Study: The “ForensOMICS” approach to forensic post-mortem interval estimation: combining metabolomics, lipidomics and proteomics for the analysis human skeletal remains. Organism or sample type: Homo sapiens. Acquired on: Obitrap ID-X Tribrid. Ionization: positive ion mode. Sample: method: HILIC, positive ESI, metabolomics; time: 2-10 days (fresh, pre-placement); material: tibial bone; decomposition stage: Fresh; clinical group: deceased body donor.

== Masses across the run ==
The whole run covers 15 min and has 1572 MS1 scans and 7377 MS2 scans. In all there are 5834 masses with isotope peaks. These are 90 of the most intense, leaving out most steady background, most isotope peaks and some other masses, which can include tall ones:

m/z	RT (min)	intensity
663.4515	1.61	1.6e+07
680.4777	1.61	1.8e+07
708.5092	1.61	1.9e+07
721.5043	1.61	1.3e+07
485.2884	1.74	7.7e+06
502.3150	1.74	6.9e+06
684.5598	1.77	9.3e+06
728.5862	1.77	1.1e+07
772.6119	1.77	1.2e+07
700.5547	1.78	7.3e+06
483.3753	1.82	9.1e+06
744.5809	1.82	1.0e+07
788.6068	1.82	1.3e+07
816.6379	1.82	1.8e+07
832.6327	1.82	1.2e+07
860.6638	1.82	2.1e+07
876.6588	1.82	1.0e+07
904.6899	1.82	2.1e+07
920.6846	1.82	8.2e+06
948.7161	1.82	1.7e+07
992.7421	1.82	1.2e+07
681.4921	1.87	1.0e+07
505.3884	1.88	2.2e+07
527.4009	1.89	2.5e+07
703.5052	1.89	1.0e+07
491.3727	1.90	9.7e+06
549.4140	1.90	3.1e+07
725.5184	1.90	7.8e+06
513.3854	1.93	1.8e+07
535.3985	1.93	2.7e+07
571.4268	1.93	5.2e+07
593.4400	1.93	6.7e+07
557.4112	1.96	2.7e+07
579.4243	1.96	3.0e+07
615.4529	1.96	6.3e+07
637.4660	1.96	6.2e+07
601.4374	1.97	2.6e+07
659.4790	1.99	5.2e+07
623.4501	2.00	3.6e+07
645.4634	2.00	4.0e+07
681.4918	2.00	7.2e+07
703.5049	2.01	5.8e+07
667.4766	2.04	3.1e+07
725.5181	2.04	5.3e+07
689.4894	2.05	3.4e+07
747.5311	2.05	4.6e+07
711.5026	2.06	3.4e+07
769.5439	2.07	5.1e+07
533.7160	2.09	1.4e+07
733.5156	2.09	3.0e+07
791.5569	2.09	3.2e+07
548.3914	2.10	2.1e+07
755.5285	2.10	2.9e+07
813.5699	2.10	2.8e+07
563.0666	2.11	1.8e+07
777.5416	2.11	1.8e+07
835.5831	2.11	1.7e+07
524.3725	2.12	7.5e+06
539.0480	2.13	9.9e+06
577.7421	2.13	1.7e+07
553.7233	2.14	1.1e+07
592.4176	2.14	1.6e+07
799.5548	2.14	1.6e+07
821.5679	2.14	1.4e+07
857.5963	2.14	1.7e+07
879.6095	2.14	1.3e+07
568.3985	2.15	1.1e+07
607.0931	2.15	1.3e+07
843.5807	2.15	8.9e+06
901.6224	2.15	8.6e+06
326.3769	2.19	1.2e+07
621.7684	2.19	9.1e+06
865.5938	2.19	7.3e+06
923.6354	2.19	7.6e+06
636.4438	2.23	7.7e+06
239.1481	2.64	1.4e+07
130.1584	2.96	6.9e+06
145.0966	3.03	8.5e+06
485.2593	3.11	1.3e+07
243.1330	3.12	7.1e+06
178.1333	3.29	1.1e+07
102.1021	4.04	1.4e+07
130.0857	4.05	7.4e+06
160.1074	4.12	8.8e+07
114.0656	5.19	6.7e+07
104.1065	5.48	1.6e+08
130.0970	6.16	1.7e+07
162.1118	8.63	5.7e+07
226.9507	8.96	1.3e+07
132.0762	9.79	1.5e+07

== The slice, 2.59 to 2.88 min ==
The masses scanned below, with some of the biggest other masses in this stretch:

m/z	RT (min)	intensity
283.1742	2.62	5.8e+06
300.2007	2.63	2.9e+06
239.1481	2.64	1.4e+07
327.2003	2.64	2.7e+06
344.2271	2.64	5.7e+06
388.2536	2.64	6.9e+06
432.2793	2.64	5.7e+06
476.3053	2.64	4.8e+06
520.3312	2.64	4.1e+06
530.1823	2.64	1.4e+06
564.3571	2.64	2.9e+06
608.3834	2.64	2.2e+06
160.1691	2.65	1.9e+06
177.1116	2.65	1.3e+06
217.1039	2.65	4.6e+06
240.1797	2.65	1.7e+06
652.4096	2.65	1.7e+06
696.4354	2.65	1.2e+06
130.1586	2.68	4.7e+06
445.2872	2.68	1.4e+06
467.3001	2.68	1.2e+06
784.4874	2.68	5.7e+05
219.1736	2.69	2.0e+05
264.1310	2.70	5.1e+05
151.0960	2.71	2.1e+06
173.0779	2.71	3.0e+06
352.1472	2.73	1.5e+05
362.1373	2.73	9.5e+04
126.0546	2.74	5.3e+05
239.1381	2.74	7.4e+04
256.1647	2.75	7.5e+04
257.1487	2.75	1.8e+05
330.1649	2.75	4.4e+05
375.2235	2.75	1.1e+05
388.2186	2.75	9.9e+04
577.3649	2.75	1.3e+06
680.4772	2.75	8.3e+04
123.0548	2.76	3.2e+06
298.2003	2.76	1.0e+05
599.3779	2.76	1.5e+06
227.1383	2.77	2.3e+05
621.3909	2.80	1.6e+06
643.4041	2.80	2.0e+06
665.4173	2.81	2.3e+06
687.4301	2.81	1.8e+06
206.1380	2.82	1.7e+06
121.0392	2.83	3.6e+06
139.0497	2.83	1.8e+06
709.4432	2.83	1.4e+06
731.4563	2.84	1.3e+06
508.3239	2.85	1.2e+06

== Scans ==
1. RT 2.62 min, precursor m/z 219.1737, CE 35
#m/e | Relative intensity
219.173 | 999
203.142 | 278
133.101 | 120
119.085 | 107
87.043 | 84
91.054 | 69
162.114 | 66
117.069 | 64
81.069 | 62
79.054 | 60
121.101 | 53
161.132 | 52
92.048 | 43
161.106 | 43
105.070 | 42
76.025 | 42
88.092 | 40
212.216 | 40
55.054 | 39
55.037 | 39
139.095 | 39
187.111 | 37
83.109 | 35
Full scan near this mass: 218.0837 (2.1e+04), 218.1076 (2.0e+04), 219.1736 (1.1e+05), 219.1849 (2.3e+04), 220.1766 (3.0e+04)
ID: The ion is C15H23O+.
Assigned peaks: m/z 55.054 C4H7+ (C11H16O lost); m/z 79.054 C6H7+ (C9H16O lost); m/z 81.069 C6H9+ (C9H14O lost); m/z 91.054 C7H7+ (C8H16O lost); m/z 105.070 C8H9+ (C7H14O lost); m/z 117.069 C9H9+ (C6H14O lost); m/z 119.085 C9H11+ (C6H12O lost); m/z 121.101 C9H13+ (C6H10O lost); m/z 133.101 C10H13+ (C5H10O lost); m/z 161.132 C12H17+ (C3H6O lost); m/z 203.142 C14H19O+ (CH4 lost); m/z 219.173 C15H23O+ precursor
Candidates for C15H24O2 [M+H-H2O]+, with the chance of each: 3,5-Di-tert-butyl-4-hydroxybenzyl alcohol, CC(C)(C)c1cc(CO)cc(C(C)(C)C)c1O, p=13%; not listed, p=87%

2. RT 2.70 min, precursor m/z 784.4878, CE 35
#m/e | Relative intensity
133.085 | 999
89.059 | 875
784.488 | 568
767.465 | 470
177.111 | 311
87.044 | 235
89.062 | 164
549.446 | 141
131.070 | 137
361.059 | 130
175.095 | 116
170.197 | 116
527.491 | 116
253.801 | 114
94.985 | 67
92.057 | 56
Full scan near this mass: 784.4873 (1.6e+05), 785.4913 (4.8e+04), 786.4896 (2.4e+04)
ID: Likely HO-PEG17-OH, OCCOCCOCCOCCOCCOCCOCCOCCOCCOCCOCCOCCOCCOCCOCCOCCOCCO (C34H70O18, [M+NH4]+). Class: Organooxygen compounds.
Assigned peaks: m/z 87.044 C4H7O2+; m/z 89.059 C4H9O2+; m/z 131.070 C6H11O3+; m/z 133.085 C6H13O3+; m/z 175.095 C8H15O4+; m/z 177.111 C8H17O4+; m/z 361.059 C10H17O14+; m/z 784.488 C34H74NO18+ precursor
Candidates for C34H70O18 [M+NH4]+, with the chance of each: HO-PEG17-OH, OCCOCCOCCOCCOCCOCCOCCOCCOCCOCCOCCOCCOCCOCCOCCOCCOCCO, p=83%; not listed, p=17%

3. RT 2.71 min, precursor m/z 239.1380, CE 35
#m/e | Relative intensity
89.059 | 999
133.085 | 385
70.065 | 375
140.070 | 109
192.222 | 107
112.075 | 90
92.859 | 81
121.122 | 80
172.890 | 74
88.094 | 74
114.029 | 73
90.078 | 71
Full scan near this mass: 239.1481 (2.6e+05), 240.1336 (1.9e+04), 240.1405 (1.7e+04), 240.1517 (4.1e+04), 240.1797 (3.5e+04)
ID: No confident formula. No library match. The spectrum may be mixed.

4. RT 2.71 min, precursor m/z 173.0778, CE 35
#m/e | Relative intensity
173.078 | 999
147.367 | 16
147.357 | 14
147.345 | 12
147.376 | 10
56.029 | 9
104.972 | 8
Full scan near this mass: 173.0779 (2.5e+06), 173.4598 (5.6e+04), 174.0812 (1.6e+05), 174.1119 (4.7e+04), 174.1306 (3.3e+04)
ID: The ion is C6H14NaO4+. Another ion of the same compound would help confirm this.

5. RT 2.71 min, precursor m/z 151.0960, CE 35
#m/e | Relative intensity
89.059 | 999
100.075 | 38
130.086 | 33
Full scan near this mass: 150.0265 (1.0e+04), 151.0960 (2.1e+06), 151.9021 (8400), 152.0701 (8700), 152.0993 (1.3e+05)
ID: Likely Triethylene glycol, OCCOCCOCCO (C6H14O4, [M+H]+). Class: Organooxygen compounds.
Assigned peaks: m/z 89.059 C4H9O2+ (C2H6O2 lost)
Candidates for C6H14O4 [M+H]+, with the chance of each: Triethylene glycol, OCCOCCOCCO, p=81%; not listed, p=19%

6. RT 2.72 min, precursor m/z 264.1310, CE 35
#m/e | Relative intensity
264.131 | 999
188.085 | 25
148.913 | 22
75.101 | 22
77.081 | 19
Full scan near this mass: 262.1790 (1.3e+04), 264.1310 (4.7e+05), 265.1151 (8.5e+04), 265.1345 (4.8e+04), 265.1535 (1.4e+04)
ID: The ion is C11H19N3NaO3+. Another ion of the same compound would help confirm this.

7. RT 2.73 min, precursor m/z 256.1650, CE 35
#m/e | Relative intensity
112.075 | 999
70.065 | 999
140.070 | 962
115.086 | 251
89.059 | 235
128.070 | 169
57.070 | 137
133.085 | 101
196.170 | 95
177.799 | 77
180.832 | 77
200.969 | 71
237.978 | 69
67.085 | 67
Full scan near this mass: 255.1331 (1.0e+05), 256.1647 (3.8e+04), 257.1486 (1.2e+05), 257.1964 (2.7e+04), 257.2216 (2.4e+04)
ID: Likely formula C12H21N3O3 ([M+H]+, ion C12H22N3O3+). Class: Carboxylic acids and derivatives.
Assigned peaks: m/z 57.070 C4H9+ (C8H13N3O3 lost); m/z 70.065 C4H8N+ (C8H14N2O3 lost); m/z 112.075 C6H10NO+ (C6H12N2O2 lost); m/z 115.086 C5H11N2O+ (C7H11NO2 lost); m/z 128.070 C6H10NO2+ (C6H12N2O lost); m/z 140.070 C7H10NO2+ (C5H12N2O lost)

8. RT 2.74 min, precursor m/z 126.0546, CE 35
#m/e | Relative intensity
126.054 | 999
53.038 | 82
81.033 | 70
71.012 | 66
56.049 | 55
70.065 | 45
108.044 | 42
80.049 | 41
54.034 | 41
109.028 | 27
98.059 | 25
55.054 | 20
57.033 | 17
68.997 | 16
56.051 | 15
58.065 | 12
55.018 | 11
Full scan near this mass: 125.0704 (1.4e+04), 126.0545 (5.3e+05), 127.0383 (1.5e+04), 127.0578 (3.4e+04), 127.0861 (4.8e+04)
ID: The ion is C6H8NO2+.
Assigned peaks: m/z 53.038 C4H5+ (C2H3NO2 lost); m/z 54.034 C3H4N+ (C3H4O2 lost); m/z 55.018 C3H3O+ (C3H5NO lost); m/z 55.054 C4H7+ (C2HNO2 lost); m/z 56.049 C3H6N+ (C3H2O2 lost); m/z 57.033 C3H5O+ (C3H3NO lost); m/z 68.997 C3HO2+ (C3H7N lost); m/z 70.065 C4H8N+ (C2O2 lost); m/z 71.012 C3H3O2+ (C3H5N lost); m/z 80.049 C5H6N+ (CH2O2 lost); m/z 81.033 C5H5O+ (CH3NO lost); m/z 98.059 C5H8NO+ (CO lost); m/z 108.044 C6H6NO+ (H2O lost); m/z 109.028 C6H5O2+ (NH3 lost); m/z 126.054 C6H8NO2+ precursor

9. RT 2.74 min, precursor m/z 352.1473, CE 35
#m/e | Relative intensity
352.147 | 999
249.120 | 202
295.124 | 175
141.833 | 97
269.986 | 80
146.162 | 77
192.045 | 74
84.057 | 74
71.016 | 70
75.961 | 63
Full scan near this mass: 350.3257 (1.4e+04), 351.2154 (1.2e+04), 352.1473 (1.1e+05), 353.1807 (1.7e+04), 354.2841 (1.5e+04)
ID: The ion is C14H23N3NaO6+. Another ion of the same compound would help confirm this.

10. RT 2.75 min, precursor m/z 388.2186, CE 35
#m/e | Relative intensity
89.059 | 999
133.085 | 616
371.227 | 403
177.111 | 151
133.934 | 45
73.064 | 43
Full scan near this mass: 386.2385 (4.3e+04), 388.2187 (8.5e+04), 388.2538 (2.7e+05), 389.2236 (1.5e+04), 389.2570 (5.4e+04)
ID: No confident formula. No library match. The spectrum may be mixed.

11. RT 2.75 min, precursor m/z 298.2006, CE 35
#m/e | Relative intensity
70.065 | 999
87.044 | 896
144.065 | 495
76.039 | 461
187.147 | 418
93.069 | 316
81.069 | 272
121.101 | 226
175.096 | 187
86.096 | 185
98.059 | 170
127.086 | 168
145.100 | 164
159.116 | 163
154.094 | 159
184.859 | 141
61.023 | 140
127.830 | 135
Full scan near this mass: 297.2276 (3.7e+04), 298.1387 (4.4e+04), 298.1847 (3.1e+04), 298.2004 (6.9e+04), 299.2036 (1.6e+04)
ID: The ion is C16H28NO4+.
Assigned peaks: m/z 70.065 C4H8N+; m/z 76.039 C2H6NO2+; m/z 81.069 C6H9+; m/z 86.096 C5H12N+; m/z 87.044 C4H7O2+; m/z 93.069 C7H9+; m/z 98.059 C5H8NO+; m/z 121.101 C9H13+ (C7H15NO4 lost); m/z 144.065 C6H10NO3+ (C10H18O lost); m/z 145.100 C11H13+; m/z 159.116 C12H15+; m/z 175.096 C8H15O4+ (C8H13N lost); m/z 187.147 C14H19+

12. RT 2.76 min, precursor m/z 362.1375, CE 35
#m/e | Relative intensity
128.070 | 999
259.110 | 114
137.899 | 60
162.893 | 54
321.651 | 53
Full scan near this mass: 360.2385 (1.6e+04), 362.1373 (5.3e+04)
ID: Tentative formulas, best first: C22H20NO4+ 0.71. Under C22H20NO4+: peaks explained: 259.110 C19H15O+, 128.070 C6H10NO2+. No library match.

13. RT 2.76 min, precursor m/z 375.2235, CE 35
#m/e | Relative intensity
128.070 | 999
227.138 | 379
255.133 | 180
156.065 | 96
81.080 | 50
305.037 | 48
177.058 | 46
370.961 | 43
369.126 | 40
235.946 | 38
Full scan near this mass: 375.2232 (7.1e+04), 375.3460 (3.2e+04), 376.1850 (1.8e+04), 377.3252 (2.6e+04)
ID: No confident formula. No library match.

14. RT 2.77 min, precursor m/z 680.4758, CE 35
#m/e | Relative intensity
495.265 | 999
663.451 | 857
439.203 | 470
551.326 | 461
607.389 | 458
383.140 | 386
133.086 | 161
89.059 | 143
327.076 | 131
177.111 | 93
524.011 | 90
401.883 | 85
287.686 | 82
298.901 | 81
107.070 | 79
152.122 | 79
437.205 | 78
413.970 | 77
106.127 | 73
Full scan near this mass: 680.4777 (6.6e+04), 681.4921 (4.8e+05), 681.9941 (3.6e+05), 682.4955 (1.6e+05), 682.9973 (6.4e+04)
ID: Likely Tris(2,4-di-tert-butylphenyl)phosphate, CC(C)(C)c1ccc(OP(=O)(Oc2ccc(C(C)(C)C)cc2C(C)(C)C)Oc2ccc(C(C)(C)C)cc2C(C)(C)C)c(C(C)(C)C)c1 or a close isomer (C42H63O4P, [M+NH4]+). Class: Organic phosphoric acids and derivatives.
Assigned peaks: m/z 327.076 C18H16O4P+; m/z 495.265 C30H40O4P+ (C12H27N lost); m/z 551.326 C34H48O4P+ (C8H19N lost); m/z 607.389 C38H56O4P+ (C4H11N lost); m/z 663.451 C42H64O4P+ (NH3 lost)
Candidates for C42H63O4P [M+NH4]+, with the chance of each: Tris(2,4-di-tert-butylphenyl)phosphate, CC(C)(C)c1ccc(OP(=O)(Oc2ccc(C(C)(C)C)cc2C(C)(C)C)Oc2ccc(C(C)(C)C)cc2C(C)(C)C)c(C(C)(C)C)c1, p=41%; not listed, p=59%

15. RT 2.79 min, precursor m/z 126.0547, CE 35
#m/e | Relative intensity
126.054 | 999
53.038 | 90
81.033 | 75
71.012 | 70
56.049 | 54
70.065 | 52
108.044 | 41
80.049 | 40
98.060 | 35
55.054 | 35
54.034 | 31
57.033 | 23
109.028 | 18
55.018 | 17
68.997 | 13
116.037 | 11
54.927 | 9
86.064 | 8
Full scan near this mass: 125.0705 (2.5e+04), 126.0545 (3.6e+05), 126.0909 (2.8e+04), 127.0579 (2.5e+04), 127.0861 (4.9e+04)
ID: The ion is C6H8NO2+. May be an in-source fragment.
Assigned peaks: m/z 53.038 C4H5+ (C2H3NO2 lost); m/z 54.034 C3H4N+ (C3H4O2 lost); m/z 55.018 C3H3O+ (C3H5NO lost); m/z 55.054 C4H7+ (C2HNO2 lost); m/z 56.049 C3H6N+ (C3H2O2 lost); m/z 57.033 C3H5O+ (C3H3NO lost); m/z 68.997 C3HO2+ (C3H7N lost); m/z 70.065 C4H8N+ (C2O2 lost); m/z 71.012 C3H3O2+ (C3H5N lost); m/z 80.049 C5H6N+ (CH2O2 lost); m/z 81.033 C5H5O+ (CH3NO lost); m/z 98.060 C5H8NO+ (CO lost); m/z 108.044 C6H6NO+ (H2O lost); m/z 109.028 C6H5O2+ (NH3 lost); m/z 126.054 C6H8NO2+ precursor

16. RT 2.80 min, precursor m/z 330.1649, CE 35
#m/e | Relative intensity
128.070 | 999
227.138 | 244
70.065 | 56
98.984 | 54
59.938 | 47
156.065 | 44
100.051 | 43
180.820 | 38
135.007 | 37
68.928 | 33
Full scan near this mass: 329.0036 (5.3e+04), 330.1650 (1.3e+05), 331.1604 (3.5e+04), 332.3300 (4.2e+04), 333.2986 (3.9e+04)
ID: Likely formula C14H23N3O6 ([M+H]+, ion C14H24N3O6+).
Assigned peaks: m/z 70.065 C4H8N+; m/z 128.070 C6H10NO2+; m/z 156.065 C7H10NO3+ (C7H14N2O3 lost); m/z 227.138 C11H19N2O3+ (C3H5NO3 lost)

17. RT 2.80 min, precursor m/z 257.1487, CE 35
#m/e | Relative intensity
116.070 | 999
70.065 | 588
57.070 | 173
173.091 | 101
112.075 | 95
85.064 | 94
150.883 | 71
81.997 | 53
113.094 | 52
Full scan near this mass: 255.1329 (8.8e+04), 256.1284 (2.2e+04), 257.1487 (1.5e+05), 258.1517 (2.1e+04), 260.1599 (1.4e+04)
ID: Likely formula C12H20N2O4 ([M+H]+, ion C12H21N2O4+). Class: Carboxylic acids and derivatives.
Assigned peaks: m/z 57.070 C4H9+; m/z 70.065 C4H8N+ (C8H13NO4 lost); m/z 85.064 C5H9O+ (C7H12N2O3 lost); m/z 112.075 C6H10NO+ (C6H11NO3 lost); m/z 116.070 C5H10NO2+ (C7H11NO2 lost); m/z 173.091 C7H13N2O3+ (C5H8O lost)
Candidates for C12H20N2O4 [M+H]+, with the chance of each: CC(C)CC(=O)NCC(=O)N1CCCC1C(=O)O (in silico), p=7%; CCCCC(=O)NCC(=O)N1CCCC1C(=O)O (in silico), p=3%; not listed, p=90%

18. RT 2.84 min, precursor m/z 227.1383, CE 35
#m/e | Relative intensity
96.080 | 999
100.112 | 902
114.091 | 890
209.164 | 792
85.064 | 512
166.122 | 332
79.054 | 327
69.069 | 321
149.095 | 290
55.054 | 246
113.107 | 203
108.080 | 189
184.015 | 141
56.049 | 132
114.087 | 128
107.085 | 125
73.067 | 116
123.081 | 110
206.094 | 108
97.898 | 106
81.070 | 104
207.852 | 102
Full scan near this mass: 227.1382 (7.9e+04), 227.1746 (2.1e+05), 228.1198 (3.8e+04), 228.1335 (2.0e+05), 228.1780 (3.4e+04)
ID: Comes out with scan 16, whose fragments include this mass, so it may be a piece formed before the scan. Without that clue: Likely formula C11H18N2O3 ([M+H]+, ion C11H19N2O3+).
Assigned peaks: m/z 55.054 C4H7+ (C7H12N2O3 lost); m/z 56.049 C3H6N+ (C8H13NO3 lost); m/z 69.069 C5H9+ (C6H10N2O3 lost); m/z 79.054 C6H7+ (C5H12N2O3 lost); m/z 81.070 C6H9+ (C5H10N2O3 lost); m/z 85.064 C5H9O+ (C6H10N2O2 lost); m/z 96.080 C6H10N+ (C5H9NO3 lost); m/z 100.112 C6H14N+ (C5H5NO3 lost); m/z 107.085 C8H11+ (C3H8N2O3 lost); m/z 108.080 C7H10N+ (C4H9NO3 lost); m/z 113.107 C6H13N2+ (C5H6O3 lost); m/z 114.091 C6H12NO+ (C5H7NO2 lost); m/z 123.081 C8H11O+ (C3H8N2O2 lost); m/z 149.095 C10H13O+ (CH6N2O2 lost); m/z 166.122 C10H16NO+ (CH3NO2 lost)

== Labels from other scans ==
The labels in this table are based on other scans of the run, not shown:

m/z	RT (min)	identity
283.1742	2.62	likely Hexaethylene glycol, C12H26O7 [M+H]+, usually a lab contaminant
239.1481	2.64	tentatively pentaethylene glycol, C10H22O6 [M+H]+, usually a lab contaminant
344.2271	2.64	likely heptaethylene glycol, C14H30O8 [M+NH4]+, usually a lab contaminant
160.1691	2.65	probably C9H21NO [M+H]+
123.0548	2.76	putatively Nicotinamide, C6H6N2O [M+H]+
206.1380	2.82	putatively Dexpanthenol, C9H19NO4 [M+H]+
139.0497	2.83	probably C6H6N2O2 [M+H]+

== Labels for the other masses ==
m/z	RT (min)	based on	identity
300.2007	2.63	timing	probably [M+NH4]+ of the molecule that gives 283.1742 (likely Hexaethylene glycol), usually a lab contaminant
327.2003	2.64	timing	probably [M+H]+ of the molecule that gives 344.2271 (likely heptaethylene glycol), usually a lab contaminant
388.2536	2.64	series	likely a PEG-type polymer or detergent, in a series 44.026 Da apart in neutral mass
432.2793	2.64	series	likely a PEG-type polymer or detergent, in a series 44.026 Da apart in neutral mass
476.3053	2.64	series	likely a PEG-type polymer or detergent, in a series 44.026 Da apart in neutral mass
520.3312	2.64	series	likely a PEG-type polymer or detergent, in a series 44.026 Da apart in neutral mass
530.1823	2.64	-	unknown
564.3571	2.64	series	likely a PEG-type polymer or detergent, in a series 44.026 Da apart in neutral mass
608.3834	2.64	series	likely a PEG-type polymer or detergent, in a series 44.026 Da apart in neutral mass
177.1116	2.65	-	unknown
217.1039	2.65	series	likely a PEG-type polymer or detergent, in a series 44.026 Da apart in neutral mass
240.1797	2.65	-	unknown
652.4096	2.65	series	likely a PEG-type polymer or detergent, in a series 44.026 Da apart in neutral mass
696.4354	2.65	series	likely a PEG-type polymer or detergent, in a series 44.026 Da apart in neutral mass
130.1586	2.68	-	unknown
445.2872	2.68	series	likely a PEG-type polymer or detergent, in a series 44.026 Da apart in neutral mass
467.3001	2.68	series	likely a PEG-type polymer or detergent, in a series 44.026 Da apart in neutral mass
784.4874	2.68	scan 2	likely HO-PEG17-OH, C34H70O18 [M+NH4]+, usually a lab contaminant
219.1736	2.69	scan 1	C15H23O+
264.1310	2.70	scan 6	probably C11H19N3NaO3+
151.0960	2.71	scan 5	likely Triethylene glycol, C6H14O4 [M+H]+, usually a lab contaminant
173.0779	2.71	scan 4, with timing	probably [M+Na]+ of the molecule that gives 151.0960 (likely Triethylene glycol), usually a lab contaminant
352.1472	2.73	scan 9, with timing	probably [M+Na]+ of the molecule that gives 330.1649 (C14H23N3O6)
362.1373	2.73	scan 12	unknown
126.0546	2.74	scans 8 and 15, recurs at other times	C6H8NO2+ (perhaps background, or a peak's tail)
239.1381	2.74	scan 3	unknown
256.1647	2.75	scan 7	probably C12H21N3O3 [M+H]+
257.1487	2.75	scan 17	probably C12H20N2O4 [M+H]+
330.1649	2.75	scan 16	probably C14H23N3O6 [M+H]+
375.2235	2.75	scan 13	unknown
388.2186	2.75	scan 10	unknown
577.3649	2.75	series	likely a PEG-type polymer or detergent, in a series 44.026 Da apart in neutral mass
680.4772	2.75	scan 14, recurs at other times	likely Tris(2,4-di-tert-butylphenyl)phosphate or an isomer, C42H63O4P [M+NH4]+, usually a lab contaminant (perhaps background, or a peak's tail)
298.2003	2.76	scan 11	C16H28NO4+
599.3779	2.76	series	likely a PEG-type polymer or detergent, in a series 44.026 Da apart in neutral mass
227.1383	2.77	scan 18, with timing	C11H19N2O3+, probably an in-source fragment of the molecule that gives 330.1649 (C14H23N3O6)
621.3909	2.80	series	likely a PEG-type polymer or detergent, in a series 44.026 Da apart in neutral mass
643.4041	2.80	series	likely a PEG-type polymer or detergent, in a series 44.026 Da apart in neutral mass
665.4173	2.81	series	likely a PEG-type polymer or detergent, in a series 44.026 Da apart in neutral mass
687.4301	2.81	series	likely a PEG-type polymer or detergent, in a series 44.026 Da apart in neutral mass
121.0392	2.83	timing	probably [M+H-H2O]+ of the molecule that gives 139.0497 (C6H6N2O2)
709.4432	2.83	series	likely a PEG-type polymer or detergent, in a series 44.026 Da apart in neutral mass
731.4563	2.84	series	likely a PEG-type polymer or detergent, in a series 44.026 Da apart in neutral mass
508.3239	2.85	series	likely a PEG-type polymer or detergent, in a series 44.026 Da apart in neutral mass

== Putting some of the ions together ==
- At 2.62 min, 2 masses probably come from one molecule, likely Hexaethylene glycol (C12H26O7), usually a lab contaminant: 283.1742 [M+H]+ and 300.2007 [M+NH4]+.
- At 2.64 min, 2 masses probably come from one molecule, likely heptaethylene glycol (C14H30O8), usually a lab contaminant: 344.2271 [M+NH4]+ and 327.2003 [M+H]+.
- At 2.71 min, 2 masses probably come from one molecule, likely Triethylene glycol (C6H14O4), usually a lab contaminant: 151.0960 [M+H]+ and 173.0779 [M+Na]+.
- At 2.75 min, 3 masses probably come from one molecule, C14H23N3O6: 330.1649 [M+H]+, 352.1472 [M+Na]+ and 227.1383 fragment.
- At 2.83 min, 2 masses probably come from one molecule, C6H6N2O2: 139.0497 [M+H]+ and 121.0392 [M+H-H2O]+.